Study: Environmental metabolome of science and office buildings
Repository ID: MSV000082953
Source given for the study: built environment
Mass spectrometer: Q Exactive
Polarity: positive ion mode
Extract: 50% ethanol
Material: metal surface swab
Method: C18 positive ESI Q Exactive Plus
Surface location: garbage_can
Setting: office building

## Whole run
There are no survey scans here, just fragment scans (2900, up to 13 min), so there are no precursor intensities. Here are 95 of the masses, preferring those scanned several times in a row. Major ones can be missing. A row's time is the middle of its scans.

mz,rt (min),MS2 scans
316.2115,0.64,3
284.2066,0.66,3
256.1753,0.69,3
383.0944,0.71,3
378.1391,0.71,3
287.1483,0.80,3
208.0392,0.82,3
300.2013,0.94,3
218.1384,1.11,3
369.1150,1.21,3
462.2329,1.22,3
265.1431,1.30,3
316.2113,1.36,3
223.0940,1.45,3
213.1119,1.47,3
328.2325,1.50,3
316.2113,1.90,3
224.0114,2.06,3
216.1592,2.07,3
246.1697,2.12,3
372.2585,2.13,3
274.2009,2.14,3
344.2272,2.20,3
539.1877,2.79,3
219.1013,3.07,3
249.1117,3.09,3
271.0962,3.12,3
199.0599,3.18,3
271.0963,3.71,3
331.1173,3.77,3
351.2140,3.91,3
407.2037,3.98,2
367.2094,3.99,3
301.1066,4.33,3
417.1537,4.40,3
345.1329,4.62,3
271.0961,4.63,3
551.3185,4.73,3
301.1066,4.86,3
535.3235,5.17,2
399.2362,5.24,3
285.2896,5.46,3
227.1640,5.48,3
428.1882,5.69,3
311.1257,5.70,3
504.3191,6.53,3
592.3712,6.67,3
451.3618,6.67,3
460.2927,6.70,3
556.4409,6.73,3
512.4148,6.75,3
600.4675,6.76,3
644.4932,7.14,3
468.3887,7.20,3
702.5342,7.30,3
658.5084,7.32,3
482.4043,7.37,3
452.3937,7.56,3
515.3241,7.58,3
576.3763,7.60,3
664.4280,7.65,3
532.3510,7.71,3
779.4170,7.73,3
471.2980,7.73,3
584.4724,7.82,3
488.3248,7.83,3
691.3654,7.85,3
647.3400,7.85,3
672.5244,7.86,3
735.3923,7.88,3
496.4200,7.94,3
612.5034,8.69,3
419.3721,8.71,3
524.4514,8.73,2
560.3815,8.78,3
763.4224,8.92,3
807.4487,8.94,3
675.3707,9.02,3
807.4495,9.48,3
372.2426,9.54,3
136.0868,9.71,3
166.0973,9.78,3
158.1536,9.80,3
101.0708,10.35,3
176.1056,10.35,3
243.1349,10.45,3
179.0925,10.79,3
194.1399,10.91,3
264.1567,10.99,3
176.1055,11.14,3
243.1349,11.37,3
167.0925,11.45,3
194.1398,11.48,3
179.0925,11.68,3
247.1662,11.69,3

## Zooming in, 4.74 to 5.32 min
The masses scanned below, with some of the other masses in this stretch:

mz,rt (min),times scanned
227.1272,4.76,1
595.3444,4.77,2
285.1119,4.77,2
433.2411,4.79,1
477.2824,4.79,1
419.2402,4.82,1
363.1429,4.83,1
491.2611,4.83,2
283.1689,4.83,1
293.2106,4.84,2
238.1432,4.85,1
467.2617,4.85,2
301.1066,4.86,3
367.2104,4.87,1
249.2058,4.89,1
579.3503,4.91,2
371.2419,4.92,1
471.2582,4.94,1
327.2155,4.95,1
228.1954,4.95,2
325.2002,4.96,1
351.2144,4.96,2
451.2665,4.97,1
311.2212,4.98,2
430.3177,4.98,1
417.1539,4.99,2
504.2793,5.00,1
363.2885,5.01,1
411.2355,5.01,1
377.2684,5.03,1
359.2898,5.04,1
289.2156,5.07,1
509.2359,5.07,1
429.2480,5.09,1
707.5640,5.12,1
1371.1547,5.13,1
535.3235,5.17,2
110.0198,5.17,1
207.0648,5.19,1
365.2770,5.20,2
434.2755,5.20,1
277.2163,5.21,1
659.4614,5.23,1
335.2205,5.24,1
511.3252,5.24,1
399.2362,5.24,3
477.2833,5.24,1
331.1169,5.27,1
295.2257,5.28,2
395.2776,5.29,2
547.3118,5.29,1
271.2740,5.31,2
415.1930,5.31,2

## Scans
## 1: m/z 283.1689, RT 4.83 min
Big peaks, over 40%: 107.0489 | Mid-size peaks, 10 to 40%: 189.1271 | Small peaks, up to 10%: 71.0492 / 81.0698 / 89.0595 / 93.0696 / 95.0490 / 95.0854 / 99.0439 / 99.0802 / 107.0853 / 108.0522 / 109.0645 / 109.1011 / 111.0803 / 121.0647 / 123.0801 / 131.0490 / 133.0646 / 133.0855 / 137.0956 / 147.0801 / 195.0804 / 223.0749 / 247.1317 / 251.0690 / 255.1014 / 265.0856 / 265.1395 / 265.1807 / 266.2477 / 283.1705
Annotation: Composition C19H23O2+; not identified further.
Assigned peaks: 107.0489 = C7H7O+; 133.0646 = C9H9O+; 147.0801 = C10H11O+; 189.1271 = C13H17O+ (C6H6O lost); 283.1705 = C19H23O2+ (precursor)
Chance of each structure for C19H24O3 [M+H-H2O]+: Centrolobol, Oc1ccc(CCCCC(O)CCc2ccc(O)cc2)cc1, p=0.10; not listed, p=0.90

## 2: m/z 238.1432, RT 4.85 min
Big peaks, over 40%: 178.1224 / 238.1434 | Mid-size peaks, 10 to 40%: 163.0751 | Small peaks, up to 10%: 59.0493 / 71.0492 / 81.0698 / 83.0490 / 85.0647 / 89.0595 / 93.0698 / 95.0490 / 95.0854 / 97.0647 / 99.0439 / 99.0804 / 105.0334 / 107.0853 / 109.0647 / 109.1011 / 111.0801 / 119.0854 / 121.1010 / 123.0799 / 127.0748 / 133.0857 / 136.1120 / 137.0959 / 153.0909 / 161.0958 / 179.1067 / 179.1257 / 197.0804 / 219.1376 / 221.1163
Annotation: Composition C13H20NO3+; not identified further.
Assigned peaks: 59.0493 = C3H7O+; 105.0334 = C7H5O+; 109.0647 = C7H9O+; 137.0959 = C9H13O+; 163.0751 = C10H11O2+ (C3H9NO lost); 178.1224 = C11H16NO+ (C2H4O2 lost); 238.1434 = C13H20NO3+ (precursor)

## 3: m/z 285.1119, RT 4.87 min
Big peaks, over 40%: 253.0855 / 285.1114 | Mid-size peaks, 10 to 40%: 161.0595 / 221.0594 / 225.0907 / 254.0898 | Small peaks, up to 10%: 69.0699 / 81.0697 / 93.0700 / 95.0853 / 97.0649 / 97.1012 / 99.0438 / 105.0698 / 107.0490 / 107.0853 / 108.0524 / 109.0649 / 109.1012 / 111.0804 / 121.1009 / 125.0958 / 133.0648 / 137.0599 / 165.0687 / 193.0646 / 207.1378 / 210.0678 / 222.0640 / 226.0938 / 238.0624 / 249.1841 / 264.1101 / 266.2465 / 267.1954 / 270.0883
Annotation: Composition C17H17O4+; not identified further.
Assigned peaks: 107.0490 = C7H7O+; 161.0595 = C10H9O2+; 221.0594 = C15H9O2+; 225.0907 = C15H13O2+ (C2H4O2 lost); 253.0855 = C16H13O3+ (CH4O lost); 285.1114 = C17H17O4+ (precursor)
Chance of each structure for C17H18O5 [M+H-H2O]+: guaiacyl chalcone, COc1cc(C=CC(O)c2ccc(O)c(OC)c2)ccc1O, p=0.30; not listed, p=0.70

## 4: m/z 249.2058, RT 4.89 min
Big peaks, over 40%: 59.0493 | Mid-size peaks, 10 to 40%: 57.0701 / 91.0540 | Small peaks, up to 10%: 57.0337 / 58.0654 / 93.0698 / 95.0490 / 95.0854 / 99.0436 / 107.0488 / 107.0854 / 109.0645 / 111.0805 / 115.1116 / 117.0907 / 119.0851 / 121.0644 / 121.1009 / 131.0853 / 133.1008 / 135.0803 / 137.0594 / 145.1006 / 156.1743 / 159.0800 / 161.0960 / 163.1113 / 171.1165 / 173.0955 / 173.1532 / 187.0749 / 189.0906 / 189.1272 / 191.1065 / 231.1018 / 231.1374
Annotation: C13H29O4+; most likely C13H28O4 as [M+H]+. No structure assigned.
Assigned peaks: 57.0701 = C4H9+; 59.0493 = C3H7O+; 91.0540 = C7H7+; 115.1116 = C7H15O+

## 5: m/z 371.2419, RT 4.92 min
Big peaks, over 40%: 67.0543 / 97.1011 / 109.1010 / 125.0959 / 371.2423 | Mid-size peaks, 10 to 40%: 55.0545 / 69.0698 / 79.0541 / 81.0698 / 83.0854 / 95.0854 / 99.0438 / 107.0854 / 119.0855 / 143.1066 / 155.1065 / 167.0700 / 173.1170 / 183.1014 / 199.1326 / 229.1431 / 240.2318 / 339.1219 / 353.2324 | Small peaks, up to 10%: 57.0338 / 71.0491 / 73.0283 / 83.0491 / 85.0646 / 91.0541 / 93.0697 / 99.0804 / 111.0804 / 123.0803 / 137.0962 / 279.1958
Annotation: C20H35O6+; most likely C20H34O6 as [M+H]+. No structure assigned.
Assigned peaks: 55.0545 = C4H7+; 57.0338 = C3H5O+; 67.0543 = C5H7+; 69.0698 = C5H9+; 71.0491 = C4H7O+; 73.0283 = C3H5O2+; 79.0541 = C6H7+; 81.0698 = C6H9+; 83.0491 = C5H7O+; 83.0854 = C6H11+; 85.0646 = C5H9O+; 91.0541 = C7H7+; 93.0697 = C7H9+; 95.0854 = C7H11+; 97.1011 = C7H13+; 99.0438 = C5H7O2+; 99.0804 = C6H11O+; 107.0854 = C8H11+; 109.1010 = C8H13+; 111.0804 = C7H11O+; 119.0855 = C9H11+; 123.0803 = C8H11O+; 125.0959 = C8H13O+; 137.0962 = C9H13O+; 143.1066 = C8H15O2+; 155.1065 = C9H15O2+; 167.0700 = C9H11O3+; 173.1170 = C9H17O3+; 183.1014 = C10H15O3+; 199.1326 = C11H19O3+; 229.1431 = C12H21O4+; 279.1958 = C17H27O3+ (C3H8O3 lost); 353.2324 = C20H33O5+ (H2O lost); 371.2423 = C20H35O6+ (precursor)

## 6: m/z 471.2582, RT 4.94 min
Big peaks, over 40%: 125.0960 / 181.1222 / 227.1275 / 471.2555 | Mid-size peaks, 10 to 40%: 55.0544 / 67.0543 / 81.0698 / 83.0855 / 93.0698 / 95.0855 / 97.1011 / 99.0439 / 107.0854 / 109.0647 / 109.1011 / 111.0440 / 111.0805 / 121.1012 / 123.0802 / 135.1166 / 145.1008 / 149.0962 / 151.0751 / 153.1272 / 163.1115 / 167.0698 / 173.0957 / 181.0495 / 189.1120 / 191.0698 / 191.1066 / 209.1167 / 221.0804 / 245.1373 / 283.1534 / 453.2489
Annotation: Best ion formula, uncertain: C24H39O9+.
Assigned peaks: 55.0544 = C4H7+; 67.0543 = C5H7+; 81.0698 = C6H9+; 83.0855 = C6H11+; 93.0698 = C7H9+; 95.0855 = C7H11+; 97.1011 = C7H13+; 99.0439 = C5H7O2+; 107.0854 = C8H11+; 109.0647 = C7H9O+; 109.1011 = C8H13+; 111.0440 = C6H7O2+; 111.0805 = C7H11O+; 121.1012 = C9H13+; 123.0802 = C8H11O+; 125.0960 = C8H13O+; 135.1166 = C10H15+; 145.1008 = C11H13+; 149.0962 = C10H13O+; 151.0751 = C9H11O2+; 153.1272 = C10H17O+; 163.1115 = C11H15O+; 167.0698 = C9H11O3+; 173.0957 = C12H13O+; 181.0495 = C9H9O4+; 181.1222 = C11H17O2+; 189.1120 = C9H17O4+; 191.0698 = C11H11O3+; 191.1066 = C12H15O2+; 209.1167 = C12H17O3+; 221.0804 = C12H13O4+; 227.1275 = C12H19O4+; 245.1373 = C12H21O5+; 283.1534 = C15H23O5+; 453.2489 = C24H37O8+ (H2O lost); 471.2555 = C24H39O9+ (precursor)

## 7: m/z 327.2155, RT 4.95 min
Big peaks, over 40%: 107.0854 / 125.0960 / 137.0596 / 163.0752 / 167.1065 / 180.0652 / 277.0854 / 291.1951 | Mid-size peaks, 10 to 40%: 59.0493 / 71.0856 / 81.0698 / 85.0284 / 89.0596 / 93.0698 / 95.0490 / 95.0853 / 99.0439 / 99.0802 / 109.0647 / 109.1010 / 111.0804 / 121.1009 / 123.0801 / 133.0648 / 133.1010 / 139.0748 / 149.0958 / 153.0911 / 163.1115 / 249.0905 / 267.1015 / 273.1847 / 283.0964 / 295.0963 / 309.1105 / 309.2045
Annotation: C18H31O5+; most likely C18H30O5 as [M+H]+. No structure assigned.
Assigned peaks: 59.0493 = C3H7O+; 71.0856 = C5H11+; 81.0698 = C6H9+; 85.0284 = C4H5O2+; 93.0698 = C7H9+; 95.0490 = C6H7O+; 95.0853 = C7H11+; 99.0439 = C5H7O2+; 99.0802 = C6H11O+; 107.0854 = C8H11+; 109.0647 = C7H9O+; 109.1010 = C8H13+; 111.0804 = C7H11O+; 121.1009 = C9H13+; 123.0801 = C8H11O+; 125.0960 = C8H13O+; 133.0648 = C9H9O+; 133.1010 = C10H13+; 137.0596 = C8H9O2+; 139.0748 = C8H11O2+; 149.0958 = C10H13O+; 153.0911 = C9H13O2+; 163.0752 = C10H11O2+; 163.1115 = C11H15O+; 167.1065 = C10H15O2+; 273.1847 = C18H25O2+ (3 H2O lost); 291.1951 = C18H27O3+ (2 H2O lost)

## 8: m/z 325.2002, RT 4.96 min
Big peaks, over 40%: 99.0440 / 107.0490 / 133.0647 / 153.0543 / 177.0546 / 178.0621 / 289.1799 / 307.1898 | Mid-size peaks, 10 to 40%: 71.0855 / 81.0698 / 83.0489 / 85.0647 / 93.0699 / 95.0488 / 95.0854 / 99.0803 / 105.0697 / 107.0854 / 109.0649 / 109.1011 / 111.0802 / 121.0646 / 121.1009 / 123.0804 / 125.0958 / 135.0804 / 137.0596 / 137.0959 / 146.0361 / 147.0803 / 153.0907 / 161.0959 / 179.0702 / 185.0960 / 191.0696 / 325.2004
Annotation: Composition C18H29O5+; not identified further.
Assigned peaks: 71.0855 = C5H11+; 81.0698 = C6H9+; 83.0489 = C5H7O+; 85.0647 = C5H9O+; 93.0699 = C7H9+; 95.0488 = C6H7O+; 95.0854 = C7H11+; 99.0440 = C5H7O2+; 99.0803 = C6H11O+; 105.0697 = C8H9+; 107.0490 = C7H7O+; 107.0854 = C8H11+; 109.0649 = C7H9O+; 109.1011 = C8H13+; 111.0802 = C7H11O+; 121.0646 = C8H9O+; 121.1009 = C9H13+; 123.0804 = C8H11O+; 125.0958 = C8H13O+; 133.0647 = C9H9O+; 135.0804 = C9H11O+; 137.0596 = C8H9O2+; 137.0959 = C9H13O+; 146.0361 = C9H6O2+•; 147.0803 = C10H11O+; 153.0543 = C8H9O3+; 153.0907 = C9H13O2+; 161.0959 = C11H13O+; 177.0546 = C10H9O3+; 178.0621 = C10H10O3+•; 179.0702 = C10H11O3+; 289.1799 = C18H25O3+ (2 H2O lost); 307.1898 = C18H27O4+ (H2O lost); 325.2004 = C18H29O5+ (precursor)

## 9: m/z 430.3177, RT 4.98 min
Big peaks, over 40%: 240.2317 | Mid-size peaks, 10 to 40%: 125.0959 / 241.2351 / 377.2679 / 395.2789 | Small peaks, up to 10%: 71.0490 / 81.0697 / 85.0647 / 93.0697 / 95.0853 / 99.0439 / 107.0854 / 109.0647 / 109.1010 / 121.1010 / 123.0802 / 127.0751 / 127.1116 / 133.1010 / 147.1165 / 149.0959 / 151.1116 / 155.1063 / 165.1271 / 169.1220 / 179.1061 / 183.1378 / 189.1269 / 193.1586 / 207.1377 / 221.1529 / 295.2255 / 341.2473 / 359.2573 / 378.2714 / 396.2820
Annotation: Composition C23H44NO6+; not identified further.
Assigned peaks: 95.0853 = C7H11+; 99.0439 = C5H7O2+; 109.1010 = C8H13+; 125.0959 = C8H13O+; 127.1116 = C8H15O+; 155.1063 = C9H15O2+; 240.2317 = C15H30NO+; 359.2573 = C23H35O3+; 377.2679 = C23H37O4+ (2 H2O + NH3 lost); 395.2789 = C23H39O5+ (H2O + NH3 lost)

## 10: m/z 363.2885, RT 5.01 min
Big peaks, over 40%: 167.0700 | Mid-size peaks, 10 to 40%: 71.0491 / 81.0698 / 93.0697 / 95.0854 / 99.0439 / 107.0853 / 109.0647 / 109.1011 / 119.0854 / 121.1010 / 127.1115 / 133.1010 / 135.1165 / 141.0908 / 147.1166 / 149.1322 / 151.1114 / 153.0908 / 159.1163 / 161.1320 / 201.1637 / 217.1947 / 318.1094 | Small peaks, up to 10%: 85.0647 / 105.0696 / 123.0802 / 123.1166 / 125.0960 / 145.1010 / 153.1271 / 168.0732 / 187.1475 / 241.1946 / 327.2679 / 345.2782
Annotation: Best ion formula, uncertain: C23H39O3+.
Assigned peaks: 71.0491 = C4H7O+; 81.0698 = C6H9+; 85.0647 = C5H9O+; 93.0697 = C7H9+; 95.0854 = C7H11+; 99.0439 = C5H7O2+; 105.0696 = C8H9+; 107.0853 = C8H11+; 109.0647 = C7H9O+; 109.1011 = C8H13+; 119.0854 = C9H11+; 121.1010 = C9H13+; 123.0802 = C8H11O+; 123.1166 = C9H15+; 125.0960 = C8H13O+; 127.1115 = C8H15O+; 133.1010 = C10H13+; 135.1165 = C10H15+; 141.0908 = C8H13O2+; 145.1010 = C11H13+; 147.1166 = C11H15+; 149.1322 = C11H17+; 151.1114 = C10H15O+; 153.0908 = C9H13O2+; 153.1271 = C10H17O+; 159.1163 = C12H15+; 161.1320 = C12H17+; 167.0700 = C9H11O3+; 187.1475 = C14H19+; 201.1637 = C15H21+; 217.1947 = C16H25+; 327.2679 = C23H35O+ (2 H2O lost); 345.2782 = C23H37O2+ (H2O lost)

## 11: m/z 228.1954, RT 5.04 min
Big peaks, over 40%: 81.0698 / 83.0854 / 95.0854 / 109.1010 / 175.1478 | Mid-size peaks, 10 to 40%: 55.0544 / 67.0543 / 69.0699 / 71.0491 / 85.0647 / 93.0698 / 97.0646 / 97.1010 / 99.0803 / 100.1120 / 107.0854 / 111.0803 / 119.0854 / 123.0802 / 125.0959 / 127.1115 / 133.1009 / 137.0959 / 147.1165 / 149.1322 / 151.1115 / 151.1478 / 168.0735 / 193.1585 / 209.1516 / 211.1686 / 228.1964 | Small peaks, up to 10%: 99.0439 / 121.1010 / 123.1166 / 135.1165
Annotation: Composition C13H26NO2+; not identified further. Likely class: Fatty Acyls.
Assigned peaks: 55.0544 = C4H7+; 67.0543 = C5H7+; 69.0699 = C5H9+; 71.0491 = C4H7O+; 81.0698 = C6H9+; 83.0854 = C6H11+; 85.0647 = C5H9O+; 93.0698 = C7H9+; 95.0854 = C7H11+; 97.0646 = C6H9O+; 97.1010 = C7H13+; 99.0439 = C5H7O2+; 99.0803 = C6H11O+; 100.1120 = C6H14N+; 107.0854 = C8H11+; 109.1010 = C8H13+; 111.0803 = C7H11O+; 119.0854 = C9H11+; 121.1010 = C9H13+; 123.0802 = C8H11O+; 123.1166 = C9H15+; 125.0959 = C8H13O+; 127.1115 = C8H15O+; 133.1009 = C10H13+; 135.1165 = C10H15+; 147.1165 = C11H15+; 149.1322 = C11H17+; 151.1115 = C10H15O+; 151.1478 = C11H19+ (C2H7NO2 lost); 175.1478 = C13H19+ (2 H2O + NH3 lost); 193.1585 = C13H21O+ (H2O + NH3 lost); 211.1686 = C13H23O2+ (NH3 lost); 228.1964 = C13H26NO2+ (precursor)

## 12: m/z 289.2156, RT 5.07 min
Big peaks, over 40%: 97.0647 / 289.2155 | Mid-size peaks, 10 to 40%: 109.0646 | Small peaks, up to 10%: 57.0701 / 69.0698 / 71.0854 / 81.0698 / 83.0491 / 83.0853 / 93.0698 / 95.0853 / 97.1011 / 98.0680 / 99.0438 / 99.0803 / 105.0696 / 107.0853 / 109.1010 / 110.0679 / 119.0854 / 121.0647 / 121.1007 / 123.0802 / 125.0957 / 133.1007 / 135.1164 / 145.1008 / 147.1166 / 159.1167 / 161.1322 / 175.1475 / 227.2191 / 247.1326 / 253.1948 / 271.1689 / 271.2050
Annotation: [M+H]+, C19H28O2, CC12CCC(=O)C=C1CCC1C2CCC2(C)C(O)CCC12, Testosterone [level 2].
Assigned peaks: 81.0698 = C6H9+; 83.0491 = C5H7O+; 93.0698 = C7H9+; 95.0853 = C7H11+; 97.0647 = C6H9O+; 105.0696 = C8H9+; 107.0853 = C8H11+; 109.0646 = C7H9O+; 119.0854 = C9H11+; 121.0647 = C8H9O+; 121.1007 = C9H13+; 123.0802 = C8H11O+; 133.1007 = C10H13+; 135.1164 = C10H15+; 145.1008 = C11H13+; 147.1166 = C11H15+; 159.1167 = C12H15+; 161.1322 = C12H17+; 175.1475 = C13H19+; 253.1948 = C19H25+ (2 H2O lost); 271.2050 = C19H27O+ (H2O lost); 289.2155 = C19H29O2+ (precursor)

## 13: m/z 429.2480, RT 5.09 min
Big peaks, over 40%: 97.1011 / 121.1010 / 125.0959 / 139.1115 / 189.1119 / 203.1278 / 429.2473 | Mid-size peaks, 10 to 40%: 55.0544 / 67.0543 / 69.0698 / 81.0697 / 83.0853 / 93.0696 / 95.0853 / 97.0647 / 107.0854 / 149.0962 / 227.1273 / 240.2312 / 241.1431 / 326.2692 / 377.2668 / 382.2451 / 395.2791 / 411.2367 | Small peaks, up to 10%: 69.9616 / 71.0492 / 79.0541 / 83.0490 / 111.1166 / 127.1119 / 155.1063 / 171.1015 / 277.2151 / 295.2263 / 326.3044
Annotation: Composition C22H37O8+; not identified further.
Assigned peaks: 55.0544 = C4H7+; 67.0543 = C5H7+; 69.0698 = C5H9+; 71.0492 = C4H7O+; 79.0541 = C6H7+; 81.0697 = C6H9+; 83.0490 = C5H7O+; 83.0853 = C6H11+; 93.0696 = C7H9+; 95.0853 = C7H11+; 97.0647 = C6H9O+; 97.1011 = C7H13+; 107.0854 = C8H11+; 111.1166 = C8H15+; 121.1010 = C9H13+; 125.0959 = C8H13O+; 127.1119 = C8H15O+; 139.1115 = C9H15O+; 149.0962 = C10H13O+; 155.1063 = C9H15O2+; 171.1015 = C9H15O3+; 189.1119 = C9H17O4+; 203.1278 = C10H19O4+; 227.1273 = C12H19O4+; 241.1431 = C13H21O4+; 277.2151 = C18H29O2+; 295.2263 = C18H31O3+; 411.2367 = C22H35O7+ (H2O lost); 429.2473 = C22H37O8+ (precursor)

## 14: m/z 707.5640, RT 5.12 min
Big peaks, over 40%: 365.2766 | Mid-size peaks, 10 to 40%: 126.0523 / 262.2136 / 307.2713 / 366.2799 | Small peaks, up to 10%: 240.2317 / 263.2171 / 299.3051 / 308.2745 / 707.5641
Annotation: Composition C38H76N4NaO6+; not identified further.
Assigned peaks: 126.0523 = C4H9NNaO2+; 240.2317 = C15H30NO+; 262.2136 = C15H29NNaO+; 307.2713 = C17H36N2NaO+; 365.2766 = C19H38N2NaO3+; 707.5641 = C38H76N4NaO6+ (precursor)

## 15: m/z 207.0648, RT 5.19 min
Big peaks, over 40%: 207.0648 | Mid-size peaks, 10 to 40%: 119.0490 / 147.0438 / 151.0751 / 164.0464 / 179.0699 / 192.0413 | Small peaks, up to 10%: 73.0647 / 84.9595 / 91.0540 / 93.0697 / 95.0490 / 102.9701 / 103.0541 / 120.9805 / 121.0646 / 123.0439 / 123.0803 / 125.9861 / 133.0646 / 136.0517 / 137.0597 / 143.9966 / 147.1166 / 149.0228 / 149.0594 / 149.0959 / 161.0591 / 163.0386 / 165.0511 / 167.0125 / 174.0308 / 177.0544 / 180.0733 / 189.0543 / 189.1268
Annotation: Composition C11H11O4+; not identified further.
Assigned peaks: 91.0540 = C7H7+; 93.0697 = C7H9+; 95.0490 = C6H7O+; 103.0541 = C8H7+; 119.0490 = C8H7O+ (C3H4O3 lost); 121.0646 = C8H9O+ (C3H2O3 lost); 123.0439 = C7H7O2+ (C4H4O2 lost); 123.0803 = C8H11O+ (C3O3 lost); 133.0646 = C9H9O+ (C2H2O3 lost); 136.0517 = C8H8O2+•; 137.0597 = C8H9O2+ (C3H2O2 lost); 147.0438 = C9H7O2+ (C2H4O2 lost); 149.0228 = C8H5O3+ (C3H6O lost); 149.0594 = C9H9O2+ (C2H2O2 lost); 151.0751 = C9H11O2+ (C2O2 lost); 161.0591 = C10H9O2+ (CH2O2 lost); 163.0386 = C9H7O3+ (C2H4O lost); 164.0464 = C9H8O3+•; 174.0308 = C10H6O3+•; 177.0544 = C10H9O3+ (CH2O lost); 179.0699 = C10H11O3+ (CO lost); 192.0413 = C10H8O4+•; 207.0648 = C11H11O4+ (precursor)

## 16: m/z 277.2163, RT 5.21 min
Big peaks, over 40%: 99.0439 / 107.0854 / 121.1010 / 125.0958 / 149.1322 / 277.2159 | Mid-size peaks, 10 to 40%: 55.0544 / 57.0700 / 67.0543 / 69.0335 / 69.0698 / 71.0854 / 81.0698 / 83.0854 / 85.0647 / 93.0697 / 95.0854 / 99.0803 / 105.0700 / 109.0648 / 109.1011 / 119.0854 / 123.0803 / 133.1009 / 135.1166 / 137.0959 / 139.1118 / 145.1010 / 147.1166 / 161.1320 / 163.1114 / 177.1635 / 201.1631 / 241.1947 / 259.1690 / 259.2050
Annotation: Composition C18H29O2+; not identified further.
Assigned peaks: 55.0544 = C4H7+; 57.0700 = C4H9+; 67.0543 = C5H7+; 69.0335 = C4H5O+; 69.0698 = C5H9+; 71.0854 = C5H11+; 81.0698 = C6H9+; 83.0854 = C6H11+; 85.0647 = C5H9O+; 93.0697 = C7H9+; 95.0854 = C7H11+; 99.0439 = C5H7O2+; 99.0803 = C6H11O+; 105.0700 = C8H9+; 107.0854 = C8H11+; 109.0648 = C7H9O+; 109.1011 = C8H13+; 119.0854 = C9H11+; 121.1010 = C9H13+; 123.0803 = C8H11O+; 125.0958 = C8H13O+; 133.1009 = C10H13+; 135.1166 = C10H15+; 137.0959 = C9H13O+; 139.1118 = C9H15O+; 145.1010 = C11H13+; 147.1166 = C11H15+; 149.1322 = C11H17+; 161.1320 = C12H17+; 163.1114 = C11H15O+; 177.1635 = C13H21+; 201.1631 = C15H21+ (C3H8O2 lost); 241.1947 = C18H25+ (2 H2O lost); 259.2050 = C18H27O+ (H2O lost); 277.2159 = C18H29O2+ (precursor)

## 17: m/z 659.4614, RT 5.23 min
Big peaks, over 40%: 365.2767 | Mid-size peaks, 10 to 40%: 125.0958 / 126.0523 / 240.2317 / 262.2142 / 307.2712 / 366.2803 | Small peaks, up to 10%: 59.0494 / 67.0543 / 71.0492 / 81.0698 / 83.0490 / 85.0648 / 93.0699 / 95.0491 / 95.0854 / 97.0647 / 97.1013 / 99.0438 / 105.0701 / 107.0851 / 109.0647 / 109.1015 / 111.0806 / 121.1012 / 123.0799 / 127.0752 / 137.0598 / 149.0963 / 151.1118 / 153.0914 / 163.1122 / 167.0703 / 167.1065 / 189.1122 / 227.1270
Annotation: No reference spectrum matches. No formula scored well. Low-mass fragments fit 149.0963 C10H13O+, 125.0958 C8H13O+, 123.0799 C8H11O+, 109.0647 C7H9O+, 107.0851 C8H11+, 99.0438 C5H7O2+, 97.1013 C7H13+, 95.0854 C7H11+, 95.0491 C6H7O+, 93.0699 C7H9+, 83.0490 C5H7O+, 81.0698 C6H9+, 59.0494 C3H7O+.

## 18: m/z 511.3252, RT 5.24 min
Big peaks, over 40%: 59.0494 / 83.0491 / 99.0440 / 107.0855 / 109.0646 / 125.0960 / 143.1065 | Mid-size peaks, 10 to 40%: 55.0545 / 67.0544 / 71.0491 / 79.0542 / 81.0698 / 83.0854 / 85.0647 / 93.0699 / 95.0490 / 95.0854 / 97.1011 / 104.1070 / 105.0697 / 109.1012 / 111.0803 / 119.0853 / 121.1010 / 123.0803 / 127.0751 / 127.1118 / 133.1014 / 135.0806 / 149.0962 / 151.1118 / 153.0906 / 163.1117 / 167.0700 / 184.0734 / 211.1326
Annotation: Best ion formula, uncertain: C28H47O8+.
Assigned peaks: 55.0545 = C4H7+; 59.0494 = C3H7O+; 67.0544 = C5H7+; 71.0491 = C4H7O+; 79.0542 = C6H7+; 81.0698 = C6H9+; 83.0491 = C5H7O+; 83.0854 = C6H11+; 85.0647 = C5H9O+; 93.0699 = C7H9+; 95.0490 = C6H7O+; 95.0854 = C7H11+; 97.1011 = C7H13+; 99.0440 = C5H7O2+; 105.0697 = C8H9+; 107.0855 = C8H11+; 109.0646 = C7H9O+; 109.1012 = C8H13+; 111.0803 = C7H11O+; 119.0853 = C9H11+; 121.1010 = C9H13+; 123.0803 = C8H11O+; 125.0960 = C8H13O+; 127.0751 = C7H11O2+; 127.1118 = C8H15O+; 133.1014 = C10H13+; 135.0806 = C9H11O+; 143.1065 = C8H15O2+; 149.0962 = C10H13O+; 151.1118 = C10H15O+; 153.0906 = C9H13O2+; 163.1117 = C11H15O+; 167.0700 = C9H11O3+; 211.1326 = C12H19O3+

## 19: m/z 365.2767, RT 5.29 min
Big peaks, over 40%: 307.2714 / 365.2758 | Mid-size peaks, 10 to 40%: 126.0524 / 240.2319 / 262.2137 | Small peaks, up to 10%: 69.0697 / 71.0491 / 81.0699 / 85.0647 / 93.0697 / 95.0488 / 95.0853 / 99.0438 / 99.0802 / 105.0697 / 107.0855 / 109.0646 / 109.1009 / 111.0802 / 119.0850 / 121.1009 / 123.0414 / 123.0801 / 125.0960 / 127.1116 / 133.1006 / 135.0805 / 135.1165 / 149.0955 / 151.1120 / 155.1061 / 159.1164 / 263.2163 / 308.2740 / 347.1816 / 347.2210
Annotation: [M+Na]+ of C19H38N2O3; probably Lauramidopropyl betaine, CCCCCCCCCCCC(=O)NCCC[N+](C)(C)CC(=O)[O-] or a near isomer.
Assigned peaks: 69.0697 = C5H9+; 71.0491 = C4H7O+; 81.0699 = C6H9+; 85.0647 = C5H9O+; 93.0697 = C7H9+; 95.0488 = C6H7O+; 95.0853 = C7H11+; 99.0438 = C5H7O2+; 99.0802 = C6H11O+; 105.0697 = C8H9+; 107.0855 = C8H11+; 109.0646 = C7H9O+; 109.1009 = C8H13+; 111.0802 = C7H11O+; 119.0850 = C9H11+; 121.1009 = C9H13+; 123.0414 = C5H8NaO2+; 123.0801 = C8H11O+; 125.0960 = C8H13O+; 126.0524 = C4H9NNaO2+; 127.1116 = C8H15O+; 133.1006 = C10H13+; 135.0805 = C9H11O+; 149.0955 = C10H13O+; 151.1120 = C10H15O+; 155.1061 = C9H15O2+; 159.1164 = C12H15+; 240.2319 = C15H30NO+; 262.2137 = C15H29NNaO+; 307.2714 = C17H36N2NaO+ (C2H2O2 lost); 365.2758 = C19H38N2NaO3+ (precursor)

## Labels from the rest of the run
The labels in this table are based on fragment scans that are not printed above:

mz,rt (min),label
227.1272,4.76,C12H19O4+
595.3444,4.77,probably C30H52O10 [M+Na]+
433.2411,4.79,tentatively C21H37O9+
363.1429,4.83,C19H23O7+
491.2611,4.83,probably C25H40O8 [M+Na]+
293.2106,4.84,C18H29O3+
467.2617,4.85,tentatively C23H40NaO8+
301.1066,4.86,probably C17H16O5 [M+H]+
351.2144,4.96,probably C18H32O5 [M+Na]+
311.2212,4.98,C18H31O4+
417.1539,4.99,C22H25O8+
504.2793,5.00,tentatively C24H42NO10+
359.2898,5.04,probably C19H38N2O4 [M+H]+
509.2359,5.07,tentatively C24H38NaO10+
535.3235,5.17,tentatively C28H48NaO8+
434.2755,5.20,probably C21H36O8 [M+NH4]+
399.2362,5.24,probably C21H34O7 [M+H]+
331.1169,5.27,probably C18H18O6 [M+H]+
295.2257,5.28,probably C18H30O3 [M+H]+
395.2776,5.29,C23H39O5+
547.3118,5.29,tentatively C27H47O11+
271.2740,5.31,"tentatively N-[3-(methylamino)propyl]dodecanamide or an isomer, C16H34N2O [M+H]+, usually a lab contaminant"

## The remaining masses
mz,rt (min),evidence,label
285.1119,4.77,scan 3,C17H17O4+
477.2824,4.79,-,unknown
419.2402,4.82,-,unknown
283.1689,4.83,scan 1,C19H23O2+
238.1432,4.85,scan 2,C13H20NO3+
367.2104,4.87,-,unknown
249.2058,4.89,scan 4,probably C13H28O4 [M+H]+
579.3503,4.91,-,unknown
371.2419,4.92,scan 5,probably C20H34O6 [M+H]+
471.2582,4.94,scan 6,tentatively C24H39O9+
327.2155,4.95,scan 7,probably C18H30O5 [M+H]+
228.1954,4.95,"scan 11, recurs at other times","C13H26NO2+ (perhaps background, or a peak's tail)"
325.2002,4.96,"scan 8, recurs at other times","C18H29O5+ (perhaps background, or a peak's tail)"
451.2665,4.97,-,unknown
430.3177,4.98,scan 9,C23H44NO6+
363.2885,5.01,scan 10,tentatively C23H39O3+
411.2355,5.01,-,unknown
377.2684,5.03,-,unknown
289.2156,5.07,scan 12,"putatively Testosterone, C19H28O2 [M+H]+"
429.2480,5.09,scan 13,C22H37O8+
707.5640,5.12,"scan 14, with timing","probably [2M+Na]+ of the molecule that gives 365.2770 (likely Lauramidopropyl betaine or an isomer), usually a lab contaminant"
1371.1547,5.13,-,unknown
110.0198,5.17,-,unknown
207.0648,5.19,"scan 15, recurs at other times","C11H11O4+ (perhaps background, or a peak's tail)"
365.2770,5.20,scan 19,"likely Lauramidopropyl betaine or an isomer, C19H38N2O3 [M+Na]+, usually a lab contaminant"
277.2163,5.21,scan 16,C18H29O2+
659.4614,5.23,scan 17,unknown
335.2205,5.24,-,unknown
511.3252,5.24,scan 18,tentatively C28H47O8+
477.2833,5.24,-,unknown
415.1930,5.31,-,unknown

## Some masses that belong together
- At 5.20 min, 2 masses probably come from one molecule, likely Lauramidopropyl betaine or an isomer (C19H38N2O3), usually a lab contaminant: 365.2770 [M+Na]+ and 707.5640 [2M+Na]+.